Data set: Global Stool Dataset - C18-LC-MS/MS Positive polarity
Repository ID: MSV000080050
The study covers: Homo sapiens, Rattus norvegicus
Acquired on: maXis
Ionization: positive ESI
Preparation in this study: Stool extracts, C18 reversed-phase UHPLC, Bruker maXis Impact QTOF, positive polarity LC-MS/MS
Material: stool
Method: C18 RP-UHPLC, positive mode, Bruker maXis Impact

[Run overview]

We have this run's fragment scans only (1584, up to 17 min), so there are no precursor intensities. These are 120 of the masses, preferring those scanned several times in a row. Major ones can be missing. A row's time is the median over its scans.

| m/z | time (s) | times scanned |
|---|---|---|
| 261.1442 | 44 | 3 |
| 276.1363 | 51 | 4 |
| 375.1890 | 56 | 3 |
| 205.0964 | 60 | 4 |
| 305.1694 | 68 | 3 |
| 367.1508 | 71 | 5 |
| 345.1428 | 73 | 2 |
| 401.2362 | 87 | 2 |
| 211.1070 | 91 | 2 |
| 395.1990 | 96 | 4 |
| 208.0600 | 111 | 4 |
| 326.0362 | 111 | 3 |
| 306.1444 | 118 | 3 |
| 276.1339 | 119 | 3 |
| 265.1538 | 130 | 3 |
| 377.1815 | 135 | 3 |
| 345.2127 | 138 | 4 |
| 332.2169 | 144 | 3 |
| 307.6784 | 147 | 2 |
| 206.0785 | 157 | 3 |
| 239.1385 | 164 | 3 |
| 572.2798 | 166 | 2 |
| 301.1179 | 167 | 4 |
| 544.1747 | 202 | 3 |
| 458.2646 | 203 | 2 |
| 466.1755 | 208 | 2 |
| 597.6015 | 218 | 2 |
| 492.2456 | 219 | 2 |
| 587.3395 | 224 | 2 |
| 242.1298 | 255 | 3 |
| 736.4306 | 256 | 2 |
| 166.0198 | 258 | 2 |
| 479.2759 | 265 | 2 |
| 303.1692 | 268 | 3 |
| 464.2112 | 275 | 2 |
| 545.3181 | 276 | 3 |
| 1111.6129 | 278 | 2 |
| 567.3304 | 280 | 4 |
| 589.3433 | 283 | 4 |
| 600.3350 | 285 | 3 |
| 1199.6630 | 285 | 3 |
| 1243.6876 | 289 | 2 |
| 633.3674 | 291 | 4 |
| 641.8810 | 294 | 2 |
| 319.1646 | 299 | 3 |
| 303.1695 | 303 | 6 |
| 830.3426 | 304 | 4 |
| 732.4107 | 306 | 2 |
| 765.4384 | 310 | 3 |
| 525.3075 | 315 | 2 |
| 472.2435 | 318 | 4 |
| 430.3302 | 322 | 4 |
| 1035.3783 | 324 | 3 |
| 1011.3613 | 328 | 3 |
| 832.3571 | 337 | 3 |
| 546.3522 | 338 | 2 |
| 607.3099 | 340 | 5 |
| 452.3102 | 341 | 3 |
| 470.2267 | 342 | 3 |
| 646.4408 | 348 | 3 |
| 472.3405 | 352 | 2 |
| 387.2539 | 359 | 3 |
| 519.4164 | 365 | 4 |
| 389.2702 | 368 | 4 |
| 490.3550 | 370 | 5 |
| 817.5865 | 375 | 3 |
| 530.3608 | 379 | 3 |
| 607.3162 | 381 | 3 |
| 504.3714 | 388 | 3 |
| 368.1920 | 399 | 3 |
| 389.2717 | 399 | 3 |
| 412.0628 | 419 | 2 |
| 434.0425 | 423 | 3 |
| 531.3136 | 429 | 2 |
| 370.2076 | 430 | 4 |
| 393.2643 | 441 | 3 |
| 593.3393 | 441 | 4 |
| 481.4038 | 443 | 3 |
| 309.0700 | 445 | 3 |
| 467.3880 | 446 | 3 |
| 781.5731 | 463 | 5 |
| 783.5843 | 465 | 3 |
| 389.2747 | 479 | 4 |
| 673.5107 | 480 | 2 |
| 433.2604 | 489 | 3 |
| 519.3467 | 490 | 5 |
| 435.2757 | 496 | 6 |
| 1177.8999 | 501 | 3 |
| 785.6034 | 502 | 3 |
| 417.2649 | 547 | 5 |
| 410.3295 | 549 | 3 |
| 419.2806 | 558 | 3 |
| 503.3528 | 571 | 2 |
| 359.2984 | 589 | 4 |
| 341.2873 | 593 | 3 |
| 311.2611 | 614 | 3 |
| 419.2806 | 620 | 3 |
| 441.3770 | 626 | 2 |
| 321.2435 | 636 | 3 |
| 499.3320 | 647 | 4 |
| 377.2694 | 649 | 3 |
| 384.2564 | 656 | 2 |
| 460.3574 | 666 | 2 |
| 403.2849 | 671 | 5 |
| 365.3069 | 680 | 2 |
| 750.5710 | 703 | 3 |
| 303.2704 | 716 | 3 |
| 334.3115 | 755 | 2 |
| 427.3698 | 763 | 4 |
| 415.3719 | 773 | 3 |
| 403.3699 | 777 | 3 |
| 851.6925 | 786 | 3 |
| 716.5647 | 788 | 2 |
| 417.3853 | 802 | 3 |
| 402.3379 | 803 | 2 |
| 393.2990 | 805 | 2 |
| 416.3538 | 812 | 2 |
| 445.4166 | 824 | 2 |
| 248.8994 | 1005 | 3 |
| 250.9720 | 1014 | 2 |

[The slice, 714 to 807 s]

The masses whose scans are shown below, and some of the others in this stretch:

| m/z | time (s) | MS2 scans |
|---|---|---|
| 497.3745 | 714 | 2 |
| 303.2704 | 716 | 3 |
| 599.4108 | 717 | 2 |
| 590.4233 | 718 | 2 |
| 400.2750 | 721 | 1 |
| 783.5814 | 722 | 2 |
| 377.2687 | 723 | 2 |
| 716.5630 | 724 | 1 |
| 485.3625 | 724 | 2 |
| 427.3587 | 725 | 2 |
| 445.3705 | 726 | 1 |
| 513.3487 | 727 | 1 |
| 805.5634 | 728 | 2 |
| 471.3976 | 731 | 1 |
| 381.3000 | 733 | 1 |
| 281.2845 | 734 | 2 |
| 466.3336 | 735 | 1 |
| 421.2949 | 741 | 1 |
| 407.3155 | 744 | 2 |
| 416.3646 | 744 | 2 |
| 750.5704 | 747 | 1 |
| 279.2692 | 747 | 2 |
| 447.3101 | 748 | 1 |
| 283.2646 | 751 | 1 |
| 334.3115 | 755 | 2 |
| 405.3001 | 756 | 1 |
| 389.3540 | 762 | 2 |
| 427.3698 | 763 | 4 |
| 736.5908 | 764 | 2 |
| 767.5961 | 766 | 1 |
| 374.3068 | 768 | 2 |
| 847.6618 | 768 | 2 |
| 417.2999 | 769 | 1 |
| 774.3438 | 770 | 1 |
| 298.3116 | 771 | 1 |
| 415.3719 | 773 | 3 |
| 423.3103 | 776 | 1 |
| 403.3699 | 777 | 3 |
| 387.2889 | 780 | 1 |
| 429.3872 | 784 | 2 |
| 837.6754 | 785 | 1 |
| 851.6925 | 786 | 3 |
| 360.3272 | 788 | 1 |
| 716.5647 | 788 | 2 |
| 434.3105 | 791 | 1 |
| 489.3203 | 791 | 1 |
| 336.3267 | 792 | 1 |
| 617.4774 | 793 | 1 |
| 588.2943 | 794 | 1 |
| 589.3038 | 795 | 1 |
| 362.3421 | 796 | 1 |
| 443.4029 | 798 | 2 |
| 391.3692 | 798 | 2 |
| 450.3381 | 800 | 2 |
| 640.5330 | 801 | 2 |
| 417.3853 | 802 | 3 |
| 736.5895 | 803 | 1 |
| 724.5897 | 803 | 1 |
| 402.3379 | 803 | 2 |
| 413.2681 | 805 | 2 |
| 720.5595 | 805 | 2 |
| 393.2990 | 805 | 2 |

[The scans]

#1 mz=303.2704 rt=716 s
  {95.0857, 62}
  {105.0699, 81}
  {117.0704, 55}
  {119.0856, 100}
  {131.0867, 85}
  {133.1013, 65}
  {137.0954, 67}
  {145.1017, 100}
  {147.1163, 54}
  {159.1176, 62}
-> The ion is C21H35O+.
Assigned peaks:
m/z 95.0857 C7H11+
m/z 105.0699 C8H9+
m/z 117.0704 C9H9+
m/z 119.0856 C9H11+
m/z 131.0867 C10H11+
m/z 133.1013 C10H13+
m/z 137.0954 C9H13O+
m/z 145.1017 C11H13+
m/z 147.1163 C11H15+
m/z 159.1176 C12H15+

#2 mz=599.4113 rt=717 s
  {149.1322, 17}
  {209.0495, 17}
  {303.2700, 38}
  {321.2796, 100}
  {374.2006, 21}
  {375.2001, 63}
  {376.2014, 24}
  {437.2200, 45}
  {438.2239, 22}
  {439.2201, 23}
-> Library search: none. No confident formula.

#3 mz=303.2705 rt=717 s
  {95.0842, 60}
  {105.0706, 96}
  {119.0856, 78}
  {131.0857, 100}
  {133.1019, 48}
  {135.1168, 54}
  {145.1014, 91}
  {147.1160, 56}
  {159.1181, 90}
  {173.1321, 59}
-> The ion is C21H35O+.
Assigned peaks:
m/z 105.0706 C8H9+
m/z 119.0856 C9H11+
m/z 131.0857 C10H11+
m/z 133.1019 C10H13+
m/z 135.1168 C10H15+
m/z 145.1014 C11H13+
m/z 147.1160 C11H15+
m/z 159.1181 C12H15+
m/z 173.1321 C13H17+

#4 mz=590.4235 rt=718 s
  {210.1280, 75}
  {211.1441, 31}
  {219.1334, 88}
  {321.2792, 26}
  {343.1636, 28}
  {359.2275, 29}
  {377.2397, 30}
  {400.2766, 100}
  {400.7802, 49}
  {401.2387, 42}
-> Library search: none. No confident formula.

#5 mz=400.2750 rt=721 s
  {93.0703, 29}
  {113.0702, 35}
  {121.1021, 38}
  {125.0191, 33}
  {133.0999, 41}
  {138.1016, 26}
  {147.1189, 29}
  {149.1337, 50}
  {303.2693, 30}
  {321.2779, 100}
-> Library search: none. No confident formula. Small ions: 149.1337 C11H17+, 121.1021 C9H13+, 93.0703 C7H9+.

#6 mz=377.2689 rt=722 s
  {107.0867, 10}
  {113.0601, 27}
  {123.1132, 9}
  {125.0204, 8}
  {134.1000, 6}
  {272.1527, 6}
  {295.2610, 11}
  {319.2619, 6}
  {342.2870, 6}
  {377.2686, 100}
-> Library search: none. No confident formula. Small ions: 107.0867 C8H11+.

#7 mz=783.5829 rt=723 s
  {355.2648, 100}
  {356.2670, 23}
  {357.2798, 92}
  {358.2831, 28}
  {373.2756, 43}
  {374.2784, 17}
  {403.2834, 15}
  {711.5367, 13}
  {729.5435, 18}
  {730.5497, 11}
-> Tentatively CC(CCC(=O)O)C1CCC2C3C(O)CC4CC(OC(=O)CCC(C)C5CCC6C7C(O)CC8CC(O)CCC8(C)C7CC(O)C56C)CCC4(C)C3CCC12C or a related isomer (C48H78O8, [M+H]+).
Chance of each structure for C48H78O8 [M+H]+:
CC(CCC(=O)O)C1CCC2C3C(O)CC4CC(OC(=O)CCC(C)C5CCC6C7C(O)CC8CC(O)CCC8(C)C7CC(O)C56C)CCC4(C)C3CCC12C (0.29)
CC(CCC(=O)OC1CCC2(C)C(C1)CC(O)C1C2CC(O)C2(C)C(C(C)CCC(=O)O)CCC12)C1CCC2C3CCC4CC(O)CCC4(C)C3CC(O)C12C (0.12)
CC(CCC(=O)OC1CCC2(C)C(C1)CC(O)C1C2CC(O)C2(C)C(C(C)CCC(=O)O)CCC12)C1CCC2C3C(O)CC4CC(O)CCC4(C)C3CCC12C (0.07)
something else (0.52)
Assigned peaks:
m/z 355.2648 C24H35O2+
m/z 357.2798 C24H37O2+
m/z 373.2756 C24H37O3+
m/z 403.2834 C25H39O4+
m/z 711.5367 C48H71O4+
m/z 729.5435 C48H73O5+ (loss of 3 H2O)

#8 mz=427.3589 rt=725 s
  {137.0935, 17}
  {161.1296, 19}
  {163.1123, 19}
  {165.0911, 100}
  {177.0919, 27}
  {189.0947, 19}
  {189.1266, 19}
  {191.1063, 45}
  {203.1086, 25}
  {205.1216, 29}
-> Ion formula probably C29H47O2+.

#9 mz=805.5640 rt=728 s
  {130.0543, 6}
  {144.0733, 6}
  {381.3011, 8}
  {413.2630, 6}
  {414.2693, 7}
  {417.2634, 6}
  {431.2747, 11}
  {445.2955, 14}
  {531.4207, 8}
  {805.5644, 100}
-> Likely formula C48H78O8 ([M+Na]+, ion C48H78NaO8+). This ion alone may not settle the call.

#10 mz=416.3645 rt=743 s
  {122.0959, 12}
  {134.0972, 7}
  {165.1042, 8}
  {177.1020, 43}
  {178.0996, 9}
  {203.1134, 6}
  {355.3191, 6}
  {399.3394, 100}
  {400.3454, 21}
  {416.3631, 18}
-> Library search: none. Formula candidates: C26H46N3O+ 0.82; C24H47N3NaO+ 0.09. If right, neutral C26H45N3O, [M+H]+. Under C26H46N3O+: assigned ions: 399.3394 C26H43N2O+, 178.0996 C9H12N3O+, 177.1020 C10H13N2O+, 165.1042 C9H13N2O+, 134.0972 C9H12N+, 122.0959 C8H12N+.

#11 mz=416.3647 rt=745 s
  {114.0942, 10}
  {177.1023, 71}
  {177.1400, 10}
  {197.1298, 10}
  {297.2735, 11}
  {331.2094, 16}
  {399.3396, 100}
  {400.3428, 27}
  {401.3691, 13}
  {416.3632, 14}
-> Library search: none. Formula candidates: C26H46N3O+ 0.81. If right, neutral C26H45N3O, [M+H]+. Under C26H46N3O+: fragment formulas: 399.3396 C26H43N2O+, 177.1400 C11H17N2+, 177.1023 C10H13N2O+.

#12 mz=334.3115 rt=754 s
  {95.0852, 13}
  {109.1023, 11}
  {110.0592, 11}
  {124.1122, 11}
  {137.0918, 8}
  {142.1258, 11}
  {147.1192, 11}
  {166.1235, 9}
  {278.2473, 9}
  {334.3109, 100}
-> Ion formula probably C22H40NO+. A better scan would help confirm this.

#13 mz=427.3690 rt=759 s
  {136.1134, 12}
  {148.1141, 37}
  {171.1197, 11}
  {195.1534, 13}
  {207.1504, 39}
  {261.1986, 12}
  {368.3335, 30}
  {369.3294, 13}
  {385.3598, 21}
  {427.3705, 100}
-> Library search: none. Formula candidates: C28H47N2O+ 0.14. Mass differences fit C2H2O to 385.3598. Small ions: 136.1134 C9H14N+.

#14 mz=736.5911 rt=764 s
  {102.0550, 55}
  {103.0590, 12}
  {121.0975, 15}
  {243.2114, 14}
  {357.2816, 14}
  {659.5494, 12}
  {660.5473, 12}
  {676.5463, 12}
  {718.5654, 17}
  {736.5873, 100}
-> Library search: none. No confident formula. Small ions: 102.0550 C4H8NO2+.

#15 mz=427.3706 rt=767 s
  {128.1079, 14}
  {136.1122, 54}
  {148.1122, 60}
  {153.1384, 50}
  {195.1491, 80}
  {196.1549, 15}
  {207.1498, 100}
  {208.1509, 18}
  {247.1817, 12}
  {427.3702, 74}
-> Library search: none. Formula candidates: C28H47N2O+ 0.56. If right, neutral C28H46N2O, [M+H]+. Under C28H47N2O+: assigned product ions: 247.1817 C15H23N2O+, 207.1498 C12H19N2O+, 195.1491 C11H19N2O+, 153.1384 C9H17N2+, 148.1122 C10H14N+, 136.1122 C9H14N+, 128.1079 C7H14NO+.

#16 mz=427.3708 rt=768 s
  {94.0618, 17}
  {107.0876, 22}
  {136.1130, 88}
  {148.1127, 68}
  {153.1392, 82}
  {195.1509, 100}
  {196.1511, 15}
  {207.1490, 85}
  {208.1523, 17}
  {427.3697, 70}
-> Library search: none. Formula candidates: C28H47N2O+ 0.54. If right, neutral C28H46N2O, [M+H]+. Under C28H47N2O+: fragments: 207.1490 C12H19N2O+, 195.1509 C11H19N2O+, 153.1392 C9H17N2+, 148.1127 C10H14N+, 136.1130 C9H14N+.

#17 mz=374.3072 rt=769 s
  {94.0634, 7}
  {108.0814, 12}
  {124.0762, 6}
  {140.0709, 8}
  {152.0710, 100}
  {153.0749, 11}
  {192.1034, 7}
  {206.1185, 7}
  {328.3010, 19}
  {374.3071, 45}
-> The ion is C24H40NO2+.
Assigned peaks:
m/z 108.0814 C7H10N+
m/z 124.0762 C7H10NO+
m/z 140.0709 C7H10NO2+
m/z 152.0710 C8H10NO2+
m/z 192.1034 C11H14NO2+
m/z 206.1185 C12H16NO2+
m/z 328.3010 C23H38N+ (loss of CH2O2)
m/z 374.3071 C24H40NO2+ precursor

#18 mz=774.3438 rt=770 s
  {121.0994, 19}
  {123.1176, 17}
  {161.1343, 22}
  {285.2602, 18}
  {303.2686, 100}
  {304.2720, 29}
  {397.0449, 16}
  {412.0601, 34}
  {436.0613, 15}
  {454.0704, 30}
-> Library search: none. No confident formula. Small ions: 123.1176 C9H15+.

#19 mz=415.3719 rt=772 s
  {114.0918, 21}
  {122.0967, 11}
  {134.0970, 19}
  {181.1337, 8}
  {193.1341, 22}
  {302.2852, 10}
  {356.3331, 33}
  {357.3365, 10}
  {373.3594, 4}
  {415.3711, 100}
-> Ion formula probably C27H47N2O+.
Assigned peaks:
m/z 114.0918 C6H12NO+
m/z 122.0967 C8H12N+
m/z 134.0970 C9H12N+
m/z 181.1337 C10H17N2O+
m/z 193.1341 C11H17N2O+
m/z 302.2852 C21H36N+
m/z 356.3331 C25H42N+ (loss of C2H5NO)
m/z 373.3594 C25H45N2+ (loss of C2H2O)
m/z 415.3711 C27H47N2O+ precursor

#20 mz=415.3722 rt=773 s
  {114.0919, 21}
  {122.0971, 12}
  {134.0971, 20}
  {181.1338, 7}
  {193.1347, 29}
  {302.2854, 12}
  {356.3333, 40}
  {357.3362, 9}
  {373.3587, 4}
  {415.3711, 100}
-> Ion formula probably C27H47N2O+.
Assigned peaks:
m/z 114.0919 C6H12NO+
m/z 122.0971 C8H12N+
m/z 134.0971 C9H12N+
m/z 181.1338 C10H17N2O+
m/z 193.1347 C11H17N2O+
m/z 302.2854 C21H36N+
m/z 356.3333 C25H42N+ (loss of C2H5NO)
m/z 373.3587 C25H45N2+ (loss of C2H2O)
m/z 415.3711 C27H47N2O+ precursor

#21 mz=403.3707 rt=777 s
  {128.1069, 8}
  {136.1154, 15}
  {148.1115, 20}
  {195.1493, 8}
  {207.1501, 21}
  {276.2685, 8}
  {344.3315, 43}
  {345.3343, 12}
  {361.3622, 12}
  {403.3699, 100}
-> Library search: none. Formula candidates: C26H47N2O+ 0.45.

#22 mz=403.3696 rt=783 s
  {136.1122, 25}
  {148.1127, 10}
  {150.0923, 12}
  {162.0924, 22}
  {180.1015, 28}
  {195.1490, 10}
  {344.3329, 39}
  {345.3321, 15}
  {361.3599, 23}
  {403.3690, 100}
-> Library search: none. No confident formula. Mass differences fit C2H2O to 361.3599. Small ions: 148.1127 C10H14N+.

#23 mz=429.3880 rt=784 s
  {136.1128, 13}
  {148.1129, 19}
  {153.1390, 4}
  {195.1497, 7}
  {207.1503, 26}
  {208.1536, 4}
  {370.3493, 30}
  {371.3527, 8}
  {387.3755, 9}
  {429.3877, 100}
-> Ion formula probably C28H49N2O+.
Assigned peaks:
m/z 136.1128 C9H14N+
m/z 148.1129 C10H14N+
m/z 153.1390 C9H17N2+
m/z 195.1497 C11H19N2O+
m/z 207.1503 C12H19N2O+
m/z 370.3493 C26H44N+ (loss of C2H5NO)
m/z 387.3755 C26H47N2+ (loss of C2H2O)
m/z 429.3877 C28H49N2O+ precursor

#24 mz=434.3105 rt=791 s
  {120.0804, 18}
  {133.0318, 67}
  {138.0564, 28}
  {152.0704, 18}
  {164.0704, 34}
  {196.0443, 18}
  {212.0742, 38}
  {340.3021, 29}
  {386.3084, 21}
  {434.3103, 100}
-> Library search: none. Formula candidates: C26H44NO2S+ 0.16. Mass differences fit CH4S to 386.3084. Small ions: 138.0564 C7H8NO2+.

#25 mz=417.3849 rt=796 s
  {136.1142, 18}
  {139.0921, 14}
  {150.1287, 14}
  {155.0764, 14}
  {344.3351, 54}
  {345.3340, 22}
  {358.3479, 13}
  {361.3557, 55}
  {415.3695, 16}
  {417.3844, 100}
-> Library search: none. No confident formula. Small ions: 150.1287 C10H16N+.

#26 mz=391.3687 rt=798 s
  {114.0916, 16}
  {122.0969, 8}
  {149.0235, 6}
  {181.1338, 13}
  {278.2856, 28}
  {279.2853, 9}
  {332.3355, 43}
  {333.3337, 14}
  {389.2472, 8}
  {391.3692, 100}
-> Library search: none. Formula candidates: C25H47N2O+ 0.12. Small ions: 122.0969 C8H12N+.

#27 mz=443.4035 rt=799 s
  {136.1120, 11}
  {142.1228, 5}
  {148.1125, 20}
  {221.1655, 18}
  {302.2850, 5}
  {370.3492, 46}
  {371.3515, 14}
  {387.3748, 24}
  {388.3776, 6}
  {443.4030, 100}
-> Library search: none. Formula candidates: C29H51N2O+ 0.31.

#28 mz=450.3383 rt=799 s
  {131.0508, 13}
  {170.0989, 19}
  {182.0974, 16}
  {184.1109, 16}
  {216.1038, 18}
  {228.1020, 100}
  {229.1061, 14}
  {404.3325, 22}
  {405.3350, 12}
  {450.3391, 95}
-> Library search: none. No confident formula. Mass differences fit CH2O2 to 404.3325.

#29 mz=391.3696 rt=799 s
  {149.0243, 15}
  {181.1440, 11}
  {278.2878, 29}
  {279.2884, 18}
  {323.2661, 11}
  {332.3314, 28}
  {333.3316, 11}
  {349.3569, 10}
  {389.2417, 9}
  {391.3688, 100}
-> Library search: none. No confident formula. Mass differences fit C2H2O to 349.3569.

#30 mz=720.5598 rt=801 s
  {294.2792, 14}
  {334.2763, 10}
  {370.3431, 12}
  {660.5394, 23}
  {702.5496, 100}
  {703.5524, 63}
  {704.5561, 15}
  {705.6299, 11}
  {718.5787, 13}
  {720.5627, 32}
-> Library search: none. Formula candidates: C39H79NO8P+ 0.78. If right, neutral C39H78NO8P, [M+H]+. Under C39H79NO8P+: fragment formulas: 702.5496 C39H77NO7P+, 334.2763 C21H36NO2+, 294.2792 C19H36NO+. Mass differences fit H2O to 702.5496, C2H4O2 to 660.5394.

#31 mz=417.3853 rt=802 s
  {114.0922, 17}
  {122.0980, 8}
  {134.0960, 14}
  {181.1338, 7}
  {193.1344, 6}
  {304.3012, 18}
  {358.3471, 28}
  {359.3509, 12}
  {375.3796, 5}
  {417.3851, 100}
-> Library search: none. Formula candidates: C27H49N2O+ 0.29. Small ions: 122.0980 C8H12N+.

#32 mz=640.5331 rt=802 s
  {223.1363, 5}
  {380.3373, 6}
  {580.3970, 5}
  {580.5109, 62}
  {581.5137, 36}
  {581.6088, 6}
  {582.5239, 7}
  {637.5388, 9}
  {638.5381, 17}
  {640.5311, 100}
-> Reads as inorganic or metal-containing ion. A better scan would help confirm this.

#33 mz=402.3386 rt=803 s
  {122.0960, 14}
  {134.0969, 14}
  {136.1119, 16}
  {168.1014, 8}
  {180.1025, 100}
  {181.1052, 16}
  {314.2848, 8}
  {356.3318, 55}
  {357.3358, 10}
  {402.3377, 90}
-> Likely formula C26H43NO2 ([M+H]+, ion C26H44NO2+).
Assigned peaks:
m/z 122.0960 C8H12N+
m/z 134.0969 C9H12N+
m/z 136.1119 C9H14N+
m/z 168.1014 C9H14NO2+
m/z 180.1025 C10H14NO2+
m/z 314.2848 C22H36N+ (loss of C4H8O2)
m/z 356.3318 C25H42N+ (loss of CH2O2)
m/z 402.3377 C26H44NO2+ precursor

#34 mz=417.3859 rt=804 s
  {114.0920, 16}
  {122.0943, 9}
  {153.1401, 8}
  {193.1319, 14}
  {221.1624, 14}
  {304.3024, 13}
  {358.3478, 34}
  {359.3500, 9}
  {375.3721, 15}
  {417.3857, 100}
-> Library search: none. Formula candidates: C27H49N2O+ 0.28. Mass differences fit C2H2O to 375.3721. Small ions: 153.1401 C9H17N2+.

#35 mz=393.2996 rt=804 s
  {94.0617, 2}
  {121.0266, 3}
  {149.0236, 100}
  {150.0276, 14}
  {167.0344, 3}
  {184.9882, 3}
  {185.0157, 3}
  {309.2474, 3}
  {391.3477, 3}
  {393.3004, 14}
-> Ion formula probably C24H41O4+. A better scan would help confirm this.
Assigned peaks:
m/z 149.0236 C8H5O3+
m/z 393.3004 C24H41O4+ precursor

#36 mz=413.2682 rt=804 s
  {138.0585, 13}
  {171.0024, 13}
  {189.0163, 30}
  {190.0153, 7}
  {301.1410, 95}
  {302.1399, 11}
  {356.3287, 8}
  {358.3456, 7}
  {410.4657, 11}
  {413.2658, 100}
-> Tentatively Dioctyl Phthalate, CCCCCCCCOC(=O)c1ccccc1C(=O)OCCCCCCCC or a related isomer (C24H38O4, [M+Na]+).
Assigned peaks:
m/z 189.0163 C8H6NaO4+
m/z 301.1410 C16H22NaO4+
m/z 413.2658 C24H38NaO4+ precursor

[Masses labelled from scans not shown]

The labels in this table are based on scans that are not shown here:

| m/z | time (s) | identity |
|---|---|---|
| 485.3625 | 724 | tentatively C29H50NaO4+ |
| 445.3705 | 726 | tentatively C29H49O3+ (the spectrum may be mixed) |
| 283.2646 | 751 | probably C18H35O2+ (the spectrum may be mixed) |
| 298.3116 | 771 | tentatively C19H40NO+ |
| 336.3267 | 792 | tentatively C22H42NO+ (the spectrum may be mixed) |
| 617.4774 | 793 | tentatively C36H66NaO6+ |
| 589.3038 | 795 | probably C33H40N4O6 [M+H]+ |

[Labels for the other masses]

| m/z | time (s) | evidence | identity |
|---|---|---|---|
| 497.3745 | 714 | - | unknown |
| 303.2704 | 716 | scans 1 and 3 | C21H35O+ |
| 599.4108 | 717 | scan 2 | unknown |
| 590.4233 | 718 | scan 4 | unknown |
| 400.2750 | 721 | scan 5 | unknown |
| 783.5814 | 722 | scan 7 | tentatively CC(CCC(=O)O)C1CCC2C3C(O)CC4CC(OC(=O)CCC(C)C5CCC6C7C(O)CC8CC(O)CCC8(C)C7CC(O)C56C)CCC4(C)C3CCC12C or an isomer, C48H78O8 [M+H]+ |
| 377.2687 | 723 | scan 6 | unknown |
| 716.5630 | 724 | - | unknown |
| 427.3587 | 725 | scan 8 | tentatively C29H47O2+ |
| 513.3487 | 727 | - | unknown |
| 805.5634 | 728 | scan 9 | probably C48H78O8 [M+Na]+ |
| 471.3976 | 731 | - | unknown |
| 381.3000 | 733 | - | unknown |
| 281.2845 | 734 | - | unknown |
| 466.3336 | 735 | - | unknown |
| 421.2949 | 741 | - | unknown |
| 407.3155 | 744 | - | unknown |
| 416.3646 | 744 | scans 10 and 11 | unknown |
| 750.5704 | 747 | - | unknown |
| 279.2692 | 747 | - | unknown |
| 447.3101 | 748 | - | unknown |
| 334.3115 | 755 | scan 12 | tentatively C22H40NO+ |
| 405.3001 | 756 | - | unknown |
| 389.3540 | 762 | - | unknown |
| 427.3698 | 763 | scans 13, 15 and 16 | unknown |
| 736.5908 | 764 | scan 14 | unknown |
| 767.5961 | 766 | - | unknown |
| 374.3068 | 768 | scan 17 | C24H40NO2+ |
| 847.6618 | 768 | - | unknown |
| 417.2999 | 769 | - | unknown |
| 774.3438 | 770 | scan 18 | unknown |
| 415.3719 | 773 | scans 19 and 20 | tentatively C27H47N2O+ |
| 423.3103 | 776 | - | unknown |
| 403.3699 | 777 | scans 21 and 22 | unknown |
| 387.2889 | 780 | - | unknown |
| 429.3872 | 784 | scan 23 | tentatively C28H49N2O+ |
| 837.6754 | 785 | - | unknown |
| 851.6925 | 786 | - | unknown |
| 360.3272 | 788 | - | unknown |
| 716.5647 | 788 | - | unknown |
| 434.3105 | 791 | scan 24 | unknown |
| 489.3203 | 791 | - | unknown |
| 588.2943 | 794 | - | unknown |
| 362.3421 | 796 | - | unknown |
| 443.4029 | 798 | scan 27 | unknown |
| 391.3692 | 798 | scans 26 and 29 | unknown |
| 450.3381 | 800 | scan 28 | unknown |
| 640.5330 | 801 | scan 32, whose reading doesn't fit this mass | unknown |
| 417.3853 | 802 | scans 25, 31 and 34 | unknown |
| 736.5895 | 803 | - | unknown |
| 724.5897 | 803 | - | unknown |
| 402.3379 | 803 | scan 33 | probably C26H43NO2 [M+H]+ |
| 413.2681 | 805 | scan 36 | tentatively Dioctyl Phthalate or an isomer, C24H38O4 [M+Na]+, usually a lab contaminant |
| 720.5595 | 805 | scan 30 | unknown |
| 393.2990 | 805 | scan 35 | tentatively C24H41O4+ |